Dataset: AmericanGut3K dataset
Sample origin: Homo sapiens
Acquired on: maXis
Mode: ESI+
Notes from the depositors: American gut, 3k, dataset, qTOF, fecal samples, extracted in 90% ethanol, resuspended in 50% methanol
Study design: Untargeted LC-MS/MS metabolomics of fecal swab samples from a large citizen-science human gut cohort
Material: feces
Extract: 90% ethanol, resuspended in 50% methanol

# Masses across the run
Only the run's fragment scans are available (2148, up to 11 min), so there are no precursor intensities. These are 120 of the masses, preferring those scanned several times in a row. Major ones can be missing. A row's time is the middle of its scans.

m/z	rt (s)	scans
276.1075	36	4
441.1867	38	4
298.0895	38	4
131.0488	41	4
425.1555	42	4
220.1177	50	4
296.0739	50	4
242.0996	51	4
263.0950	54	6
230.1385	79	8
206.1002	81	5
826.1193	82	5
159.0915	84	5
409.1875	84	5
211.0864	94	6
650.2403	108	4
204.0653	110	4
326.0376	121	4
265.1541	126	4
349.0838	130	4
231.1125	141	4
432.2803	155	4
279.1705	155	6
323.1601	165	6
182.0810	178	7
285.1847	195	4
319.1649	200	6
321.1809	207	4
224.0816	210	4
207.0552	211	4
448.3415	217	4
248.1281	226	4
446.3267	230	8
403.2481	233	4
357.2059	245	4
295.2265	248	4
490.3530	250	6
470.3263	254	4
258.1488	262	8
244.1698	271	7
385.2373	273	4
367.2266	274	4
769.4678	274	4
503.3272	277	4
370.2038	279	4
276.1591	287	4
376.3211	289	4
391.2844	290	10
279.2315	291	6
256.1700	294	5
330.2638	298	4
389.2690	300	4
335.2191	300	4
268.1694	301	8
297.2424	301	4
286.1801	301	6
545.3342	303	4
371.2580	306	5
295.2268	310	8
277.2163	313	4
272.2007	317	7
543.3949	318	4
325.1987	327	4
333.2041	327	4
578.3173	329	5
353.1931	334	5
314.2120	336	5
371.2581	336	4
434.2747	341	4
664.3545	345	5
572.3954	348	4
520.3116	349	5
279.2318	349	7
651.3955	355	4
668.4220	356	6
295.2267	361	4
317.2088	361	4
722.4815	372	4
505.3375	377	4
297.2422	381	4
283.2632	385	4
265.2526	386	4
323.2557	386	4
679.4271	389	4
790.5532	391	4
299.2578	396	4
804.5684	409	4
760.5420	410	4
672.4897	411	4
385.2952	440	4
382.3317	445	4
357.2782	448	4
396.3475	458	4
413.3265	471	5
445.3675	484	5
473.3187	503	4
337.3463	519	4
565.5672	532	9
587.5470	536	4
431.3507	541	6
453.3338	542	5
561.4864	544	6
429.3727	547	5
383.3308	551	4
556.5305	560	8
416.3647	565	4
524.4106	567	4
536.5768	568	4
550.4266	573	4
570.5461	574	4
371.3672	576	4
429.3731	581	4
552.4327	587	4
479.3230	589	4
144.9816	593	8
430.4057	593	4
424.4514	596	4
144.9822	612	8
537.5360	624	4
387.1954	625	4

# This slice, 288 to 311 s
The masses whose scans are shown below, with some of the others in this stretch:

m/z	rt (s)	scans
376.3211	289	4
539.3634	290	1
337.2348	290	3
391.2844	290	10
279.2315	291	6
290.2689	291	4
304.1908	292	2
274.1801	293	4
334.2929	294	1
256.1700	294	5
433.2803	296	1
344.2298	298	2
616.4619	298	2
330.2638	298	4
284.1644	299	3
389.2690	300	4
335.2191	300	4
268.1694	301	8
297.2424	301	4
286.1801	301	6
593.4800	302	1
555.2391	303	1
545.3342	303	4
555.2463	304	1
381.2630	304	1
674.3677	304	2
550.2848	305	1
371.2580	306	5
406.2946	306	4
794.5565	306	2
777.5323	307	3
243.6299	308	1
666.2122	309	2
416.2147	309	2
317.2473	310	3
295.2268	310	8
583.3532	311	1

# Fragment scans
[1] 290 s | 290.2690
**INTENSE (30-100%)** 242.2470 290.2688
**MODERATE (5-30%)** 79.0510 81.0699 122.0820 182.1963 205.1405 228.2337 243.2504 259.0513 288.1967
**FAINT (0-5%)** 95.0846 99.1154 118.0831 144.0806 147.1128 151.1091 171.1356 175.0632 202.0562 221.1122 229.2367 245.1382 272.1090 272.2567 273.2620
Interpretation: Tentative composition C16H36NO3+. (p = 0.84).
Possible structures (probability): 16-hydroxypalmitic acid, O=C(O)CCCCCCCCCCCCCCCO as [M+NH4]+: 23% | N,N-bis(2-hydroxyethyl)dodecan-1-amine oxide, CCCCCCCCCCCC[N+]([O-])(CCO)CCO as [M+H]+: 7% | dodecyl-hydroxy-bis(2-hydroxyethyl)azanium, CCCCCCCCCCCC[N+](O)(CCO)CCO as [M]+: 3% | none of these: 67%
Peaks: 81.0699 C6H9+ | 95.0846 C7H11+ | 242.2470 C15H32NO+ (CH4O2 lost) | 272.2567 C16H34NO2+ (H2O lost) | 290.2688 C16H36NO3+ (precursor)

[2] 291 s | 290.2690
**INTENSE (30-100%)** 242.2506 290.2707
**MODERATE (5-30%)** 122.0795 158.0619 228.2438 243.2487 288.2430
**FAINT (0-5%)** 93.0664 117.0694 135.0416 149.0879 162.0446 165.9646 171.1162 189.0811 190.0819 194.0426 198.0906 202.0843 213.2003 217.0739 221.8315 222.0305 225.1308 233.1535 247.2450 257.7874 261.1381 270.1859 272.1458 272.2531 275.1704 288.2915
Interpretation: Unassigned.

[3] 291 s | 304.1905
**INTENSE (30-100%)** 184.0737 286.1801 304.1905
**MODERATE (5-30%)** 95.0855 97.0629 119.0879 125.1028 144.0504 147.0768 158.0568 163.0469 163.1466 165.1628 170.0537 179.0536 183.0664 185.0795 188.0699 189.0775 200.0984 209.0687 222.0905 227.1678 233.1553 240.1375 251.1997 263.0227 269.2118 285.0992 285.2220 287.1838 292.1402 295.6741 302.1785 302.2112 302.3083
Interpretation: Mass differences fit H2O to 286.1801. Fragments with one fitting formula: 165.1628 C12H21+, 95.0855 C7H11+.

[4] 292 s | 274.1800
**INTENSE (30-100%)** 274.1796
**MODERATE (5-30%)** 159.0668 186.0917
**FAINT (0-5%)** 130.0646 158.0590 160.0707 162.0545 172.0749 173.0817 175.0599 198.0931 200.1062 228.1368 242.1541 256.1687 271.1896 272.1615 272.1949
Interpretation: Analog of 2-Nonylquinolin-4(1h)-One (CCCCCCCCCc1cc(=O)c2ccccc2[nH]1); mass difference +1.9793, +O -CH2. Likely C17H23NO2, observed as [M+H]+. The scaffold is a hypothesis.
Peaks: 130.0646 C9H8N+ | 158.0590 C10H8NO+ | 159.0668 C10H9NO+• | 162.0545 C9H8NO2+ | 172.0749 C11H10NO+ | 186.0917 C12H12NO+ (C5H12O lost) | 274.1796 C17H24NO2+ (precursor)

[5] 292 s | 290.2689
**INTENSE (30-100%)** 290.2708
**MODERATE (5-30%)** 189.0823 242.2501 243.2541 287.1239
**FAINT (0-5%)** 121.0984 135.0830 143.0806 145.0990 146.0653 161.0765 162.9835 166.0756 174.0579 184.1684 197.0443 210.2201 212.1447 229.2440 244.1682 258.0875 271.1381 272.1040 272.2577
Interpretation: Mass differences fit H2O to 272.2577.

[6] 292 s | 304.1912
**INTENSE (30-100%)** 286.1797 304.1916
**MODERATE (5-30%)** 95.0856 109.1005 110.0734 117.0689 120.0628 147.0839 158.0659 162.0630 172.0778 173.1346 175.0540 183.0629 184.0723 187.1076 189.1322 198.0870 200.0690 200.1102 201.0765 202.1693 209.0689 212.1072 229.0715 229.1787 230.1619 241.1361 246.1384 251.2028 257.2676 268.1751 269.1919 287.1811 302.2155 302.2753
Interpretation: Composition C18H26NO3+; not identified further. A better scan would help confirm this.

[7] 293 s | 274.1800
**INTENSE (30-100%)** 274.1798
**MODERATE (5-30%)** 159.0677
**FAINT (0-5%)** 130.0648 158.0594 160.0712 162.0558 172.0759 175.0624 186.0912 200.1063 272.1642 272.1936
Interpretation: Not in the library, but it fragments like 2-Nonylquinolin-4(1h)-One (CCCCCCCCCc1cc(=O)c2ccccc2[nH]1) offset by +1.9793 = +O -CH2. Formula C17H23NO2, [M+H]+. The formula is firmer than the structure.
Peaks: 130.0648 C9H8N+ | 158.0594 C10H8NO+ | 159.0677 C10H9NO+• | 172.0759 C11H10NO+ | 186.0912 C12H12NO+ (C5H12O lost) | 274.1798 C17H24NO2+ (precursor)

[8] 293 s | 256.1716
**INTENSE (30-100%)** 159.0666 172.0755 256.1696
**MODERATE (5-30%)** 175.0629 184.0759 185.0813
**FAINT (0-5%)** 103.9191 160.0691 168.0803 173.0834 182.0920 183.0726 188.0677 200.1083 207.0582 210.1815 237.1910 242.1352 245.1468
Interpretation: Elutes with scan 4, and together they fit one molecule, C17H23NO2, as [M+H]+ there and [M+H-H2O]+ here. From this scan alone: Likely calcium adduct ion: CaC13H28O2+. (p = 0.65)

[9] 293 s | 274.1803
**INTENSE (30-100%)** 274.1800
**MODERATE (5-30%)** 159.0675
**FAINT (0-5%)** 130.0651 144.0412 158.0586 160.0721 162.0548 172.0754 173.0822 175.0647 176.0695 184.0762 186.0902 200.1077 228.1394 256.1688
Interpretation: Composition C17H24NO2+; not identified further. (p = 1.00).
Peaks: 130.0651 C9H8N+ | 159.0675 C10H9NO+• | 162.0548 C9H8NO2+ | 172.0754 C11H10NO+ | 176.0695 C10H10NO2+ (C7H14 lost) | 186.0902 C12H12NO+ (C5H12O lost) | 256.1688 C17H22NO+ (H2O lost) | 274.1800 C17H24NO2+ (precursor)

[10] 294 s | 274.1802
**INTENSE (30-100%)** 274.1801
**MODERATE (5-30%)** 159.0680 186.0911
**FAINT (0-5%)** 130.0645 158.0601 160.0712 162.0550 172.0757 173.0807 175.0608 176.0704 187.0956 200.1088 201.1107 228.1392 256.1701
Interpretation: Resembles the [M+H]+ spectrum of 2-Nonylquinolin-4(1h)-One (CCCCCCCCCc1cc(=O)c2ccccc2[nH]1, m/z 272.2009); the precursor differs by +O -CH2. Formula C17H23NO2, [M+H]+. The link is tentative.
Peaks: 130.0645 C9H8N+ | 158.0601 C10H8NO+ | 159.0680 C10H9NO+• | 162.0550 C9H8NO2+ | 172.0757 C11H10NO+ | 176.0704 C10H10NO2+ (C7H14 lost) | 186.0911 C12H12NO+ (C5H12O lost) | 274.1801 C17H24NO2+ (precursor)

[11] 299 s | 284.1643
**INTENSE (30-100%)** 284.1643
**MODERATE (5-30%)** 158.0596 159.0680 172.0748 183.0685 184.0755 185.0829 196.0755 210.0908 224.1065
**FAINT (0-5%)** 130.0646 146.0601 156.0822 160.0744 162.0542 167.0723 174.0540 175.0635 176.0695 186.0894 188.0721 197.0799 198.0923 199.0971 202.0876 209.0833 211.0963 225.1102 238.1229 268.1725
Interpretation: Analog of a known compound (CCCCCC=CCc1c(C)c(O)c2ccccc2[n+]1[O-]); mass difference -2.0157, -H2. Formula C18H21NO2, [M+H]+. Reads as two fewer hydrogens (one more ring or double bond). Treat the relationship as a lead only.
Peaks: 130.0646 C9H8N+ | 146.0601 C9H8NO+ | 158.0596 C10H8NO+ | 159.0680 C10H9NO+• | 160.0744 C10H10NO+ | 162.0542 C9H8NO2+ | 172.0748 C11H10NO+ | 174.0540 C10H8NO2+ | 176.0695 C10H10NO2+ | 183.0685 C12H9NO+• | 184.0755 C12H10NO+ | 185.0829 C12H11NO+• | 196.0755 C13H10NO+ (C5H12O lost) | 210.0908 C14H12NO+ (C4H10O lost) | 224.1065 C15H14NO+ (C3H8O lost) | 238.1229 C16H16NO+ (C2H6O lost) | 284.1643 C18H22NO2+ (precursor)

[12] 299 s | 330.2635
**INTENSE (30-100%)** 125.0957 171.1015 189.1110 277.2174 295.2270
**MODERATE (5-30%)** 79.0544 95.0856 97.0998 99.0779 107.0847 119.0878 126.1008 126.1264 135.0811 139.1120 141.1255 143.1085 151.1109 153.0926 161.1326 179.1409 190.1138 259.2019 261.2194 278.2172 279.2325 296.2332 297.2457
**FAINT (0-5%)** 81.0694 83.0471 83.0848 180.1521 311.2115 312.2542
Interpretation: C18H36NO4+; most likely C18H32O4 as [M+NH4]+. No structure assigned. (p = 0.93).
Peaks: 79.0544 C6H7+ | 81.0694 C6H9+ | 83.0848 C6H11+ | 95.0856 C7H11+ | 107.0847 C8H11+ | 125.0957 C8H13O+ | 135.0811 C9H11O+ | 139.1120 C9H15O+ | 151.1109 C10H15O+ | 161.1326 C12H17+ | 171.1015 C9H15O3+ | 189.1110 C9H17O4+ | 295.2270 C18H31O3+ (H2O + NH3 lost)

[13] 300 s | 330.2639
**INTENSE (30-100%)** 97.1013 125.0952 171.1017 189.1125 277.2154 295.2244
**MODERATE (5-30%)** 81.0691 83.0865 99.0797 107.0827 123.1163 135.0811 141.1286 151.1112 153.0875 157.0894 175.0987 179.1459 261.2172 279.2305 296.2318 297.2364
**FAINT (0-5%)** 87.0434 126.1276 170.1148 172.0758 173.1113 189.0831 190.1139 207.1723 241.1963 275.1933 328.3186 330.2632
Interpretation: Composition C18H36NO4+; not identified further. (p = 1.00).
Possible structures for C18H32O4 [M+NH4]+ (probability): 9-[(Z)-non-2-enoxy]-9-oxononanoic acid, CCCCCCC=CCOC(=O)CCCCCCCC(=O)O: 49% | none of these: 51%
Peaks: 81.0691 C6H9+ | 87.0434 C4H7O2+ | 97.1013 C7H13+ | 99.0797 C6H11O+ | 123.1163 C9H15+ | 125.0952 C8H13O+ | 135.0811 C9H11O+ | 151.1112 C10H15O+ | 171.1017 C9H15O3+ | 189.1125 C9H17O4+ | 277.2154 C18H29O2+ (2 H2O + NH3 lost) | 330.2632 C18H36NO4+ (precursor)

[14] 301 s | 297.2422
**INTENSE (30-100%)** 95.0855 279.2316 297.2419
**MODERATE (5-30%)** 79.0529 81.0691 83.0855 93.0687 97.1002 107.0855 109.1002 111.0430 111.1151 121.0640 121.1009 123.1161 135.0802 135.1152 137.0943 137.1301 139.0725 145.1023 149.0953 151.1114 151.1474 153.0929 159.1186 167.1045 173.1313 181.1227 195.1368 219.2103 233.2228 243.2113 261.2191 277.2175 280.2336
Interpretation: Composition C18H33O3+; not identified further. (p = 1.00).
Peaks: 81.0691 C6H9+ | 83.0855 C6H11+ | 93.0687 C7H9+ | 95.0855 C7H11+ | 97.1002 C7H13+ | 107.0855 C8H11+ | 109.1002 C8H13+ | 111.0430 C6H7O2+ | 121.0640 C8H9O+ | 121.1009 C9H13+ | 123.1161 C9H15+ | 135.0802 C9H11O+ | 149.0953 C10H13O+ | 151.1114 C10H15O+ | 151.1474 C11H19+ | 181.1227 C11H17O2+ | 195.1368 C12H19O2+ | 219.2103 C16H27+ (C2H6O3 lost) | 279.2316 C18H31O2+ (H2O lost) | 297.2419 C18H33O3+ (precursor)

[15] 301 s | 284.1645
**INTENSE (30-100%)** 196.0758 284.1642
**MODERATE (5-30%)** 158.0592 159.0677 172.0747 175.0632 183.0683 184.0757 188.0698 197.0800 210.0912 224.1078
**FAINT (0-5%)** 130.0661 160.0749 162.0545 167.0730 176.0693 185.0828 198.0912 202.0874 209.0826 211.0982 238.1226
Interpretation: Level 3: related to the [M+H]+ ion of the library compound, CCCCCC=CCc1c(C)c(O)c2ccccc2[n+]1[O-], with -H2 (-2.0157 Da). That gives C18H21NO2 ([M+H]+). Likely change: two fewer hydrogens (one more ring or double bond). The link is tentative.
Peaks: 158.0592 C10H8NO+ | 159.0677 C10H9NO+• | 160.0749 C10H10NO+ | 162.0545 C9H8NO2+ | 172.0747 C11H10NO+ | 175.0632 C10H9NO2+• | 183.0683 C12H9NO+• | 184.0757 C12H10NO+ | 188.0698 C11H10NO2+ (C7H12 lost) | 196.0758 C13H10NO+ (C5H12O lost) | 198.0912 C13H12NO+ (C5H10O lost) | 210.0912 C14H12NO+ (C4H10O lost) | 238.1226 C16H16NO+ (C2H6O lost) | 284.1642 C18H22NO2+ (precursor)

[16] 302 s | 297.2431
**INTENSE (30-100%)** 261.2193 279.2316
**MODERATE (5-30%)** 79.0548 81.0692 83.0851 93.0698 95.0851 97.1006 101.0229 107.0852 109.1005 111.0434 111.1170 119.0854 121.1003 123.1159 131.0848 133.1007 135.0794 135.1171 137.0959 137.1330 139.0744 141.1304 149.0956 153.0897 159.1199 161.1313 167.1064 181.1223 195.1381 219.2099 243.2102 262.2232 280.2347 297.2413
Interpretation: Composition C18H33O3+; not identified further. (p = 0.97).
Peaks: 79.0548 C6H7+ | 81.0692 C6H9+ | 83.0851 C6H11+ | 93.0698 C7H9+ | 95.0851 C7H11+ | 97.1006 C7H13+ | 101.0229 C4H5O3+ | 107.0852 C8H11+ | 109.1005 C8H13+ | 111.0434 C6H7O2+ | 111.1170 C8H15+ | 119.0854 C9H11+ | 121.1003 C9H13+ | 123.1159 C9H15+ | 131.0848 C10H11+ | 133.1007 C10H13+ | 135.0794 C9H11O+ | 135.1171 C10H15+ | 137.0959 C9H13O+ | 137.1330 C10H17+ | 139.0744 C8H11O2+ | 149.0956 C10H13O+ | 153.0897 C9H13O2+ | 161.1313 C12H17+ | 167.1064 C10H15O2+ | 181.1223 C11H17O2+ | 195.1381 C12H19O2+ | 219.2099 C16H27+ (C2H6O3 lost) | 243.2102 C18H27+ (3 H2O lost) | 279.2316 C18H31O2+ (H2O lost) | 297.2413 C18H33O3+ (precursor)

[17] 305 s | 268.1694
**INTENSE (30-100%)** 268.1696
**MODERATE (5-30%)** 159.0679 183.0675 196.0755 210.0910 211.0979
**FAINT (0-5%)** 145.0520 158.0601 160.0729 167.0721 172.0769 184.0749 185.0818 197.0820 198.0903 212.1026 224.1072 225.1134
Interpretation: Composition C18H22NO+; not identified further. (p = 0.99).
Peaks: 158.0601 C10H8NO+ | 159.0679 C10H9NO+• | 183.0675 C12H9NO+• | 184.0749 C12H10NO+ (C6H12 lost) | 196.0755 C13H10NO+ (C5H12 lost) | 198.0903 C13H12NO+ (C5H10 lost) | 210.0910 C14H12NO+ (C4H10 lost) | 211.0979 C14H13NO+• | 224.1072 C15H14NO+ (C3H8 lost) | 268.1696 C18H22NO+ (precursor)

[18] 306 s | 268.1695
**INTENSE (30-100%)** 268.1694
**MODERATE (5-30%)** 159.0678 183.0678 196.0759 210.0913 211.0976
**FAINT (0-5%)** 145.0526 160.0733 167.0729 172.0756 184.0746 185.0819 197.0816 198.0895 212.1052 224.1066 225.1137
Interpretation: Composition C18H22NO+; not identified further. (p = 0.99).
Peaks: 159.0678 C10H9NO+• | 172.0756 C11H10NO+ (C7H12 lost) | 183.0678 C12H9NO+• | 196.0759 C13H10NO+ (C5H12 lost) | 210.0913 C14H12NO+ (C4H10 lost) | 224.1066 C15H14NO+ (C3H8 lost) | 268.1694 C18H22NO+ (precursor)

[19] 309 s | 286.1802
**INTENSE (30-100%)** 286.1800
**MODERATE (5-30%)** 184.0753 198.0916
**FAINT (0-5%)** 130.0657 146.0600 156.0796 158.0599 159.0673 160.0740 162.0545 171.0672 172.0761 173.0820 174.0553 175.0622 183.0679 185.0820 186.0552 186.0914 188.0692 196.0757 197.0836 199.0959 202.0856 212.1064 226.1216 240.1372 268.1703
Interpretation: Level 2: C18H23NO2 | [M+H]+ | CCCCCC=CCc1c(C)c(O)c2ccccc2[n+]1[O-] Isomers are not excluded.
Peaks: 130.0657 C9H8N+ | 146.0600 C9H8NO+ | 156.0796 C11H10N+ | 158.0599 C10H8NO+ | 159.0673 C10H9NO+• | 162.0545 C9H8NO2+ | 172.0761 C11H10NO+ | 174.0553 C10H8NO2+ from *c1c(C)c(O)c2ccccc2[n+]1[O-] | 175.0622 C10H9NO2+• | 183.0679 C12H9NO+• | 184.0753 C12H10NO+ | 186.0552 C11H8NO2+ | 186.0914 C12H12NO+ | 198.0916 C13H12NO+ (C5H12O lost) | 202.0856 C12H12NO2+ (C6H12 lost) | 212.1064 C14H14NO+ (C4H10O lost) | 226.1216 C15H16NO+ (C3H8O lost) | 240.1372 C16H18NO+ (C2H6O lost) | 286.1800 C18H24NO2+ (precursor)

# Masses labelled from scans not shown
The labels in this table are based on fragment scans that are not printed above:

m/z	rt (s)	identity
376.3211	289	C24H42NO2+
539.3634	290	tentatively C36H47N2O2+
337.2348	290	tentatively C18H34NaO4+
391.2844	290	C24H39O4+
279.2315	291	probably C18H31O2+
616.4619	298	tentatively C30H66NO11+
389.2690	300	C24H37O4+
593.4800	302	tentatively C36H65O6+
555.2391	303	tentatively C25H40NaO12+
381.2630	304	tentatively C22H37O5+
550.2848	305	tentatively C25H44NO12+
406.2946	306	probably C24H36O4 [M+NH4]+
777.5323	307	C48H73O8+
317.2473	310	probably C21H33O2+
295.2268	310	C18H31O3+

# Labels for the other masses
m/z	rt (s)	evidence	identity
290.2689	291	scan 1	tentatively C16H36NO3+
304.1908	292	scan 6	probably C18H26NO3+
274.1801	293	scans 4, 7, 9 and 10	probably C17H23NO2 [M+H]+
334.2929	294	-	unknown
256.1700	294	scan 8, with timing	probably [M+H-H2O]+ of the molecule that gives 274.1801 (C17H23NO2)
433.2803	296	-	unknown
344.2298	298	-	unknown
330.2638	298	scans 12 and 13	probably C18H32O4 [M+NH4]+
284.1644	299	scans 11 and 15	probably C18H21NO2 [M+H]+
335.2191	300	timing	probably [M+Na]+ of the molecule that gives 330.2638 (C18H32O4)
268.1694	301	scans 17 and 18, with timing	probably [M+H-H2O]+ of the molecule that gives 286.1801 (putatively CCCCCC=CCc1c(C)c(O)c2ccccc2[n+]1[O-])
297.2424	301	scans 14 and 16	C18H33O3+
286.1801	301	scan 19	putatively CCCCCC=CCc1c(C)c(O)c2ccccc2[n+]1[O-], C18H23NO2 [M+H]+
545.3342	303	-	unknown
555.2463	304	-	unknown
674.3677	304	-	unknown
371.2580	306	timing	probably [M+H-H2O]+ of the molecule that gives 406.2946 (C24H36O4)
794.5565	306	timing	probably [2M+NH4]+ of the molecule that gives 406.2946 (C24H36O4)
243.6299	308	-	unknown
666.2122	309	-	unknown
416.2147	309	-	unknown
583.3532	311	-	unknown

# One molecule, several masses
- At 293 s, 2 masses probably come from one molecule, C17H23NO2: 274.1801 [M+H]+ and 256.1700 [M+H-H2O]+.
- At 298 s, 2 masses probably come from one molecule, C18H32O4: 330.2638 [M+NH4]+ and 335.2191 [M+Na]+.
- At 301 s, 2 masses probably come from one molecule, putatively CCCCCC=CCc1c(C)c(O)c2ccccc2[n+]1[O-] (C18H23NO2): 286.1801 [M+H]+ and 268.1694 [M+H-H2O]+.
- At 306 s, 3 masses probably come from one molecule, C24H36O4: 406.2946 [M+NH4]+, 371.2580 [M+H-H2O]+ and 794.5565 [2M+NH4]+.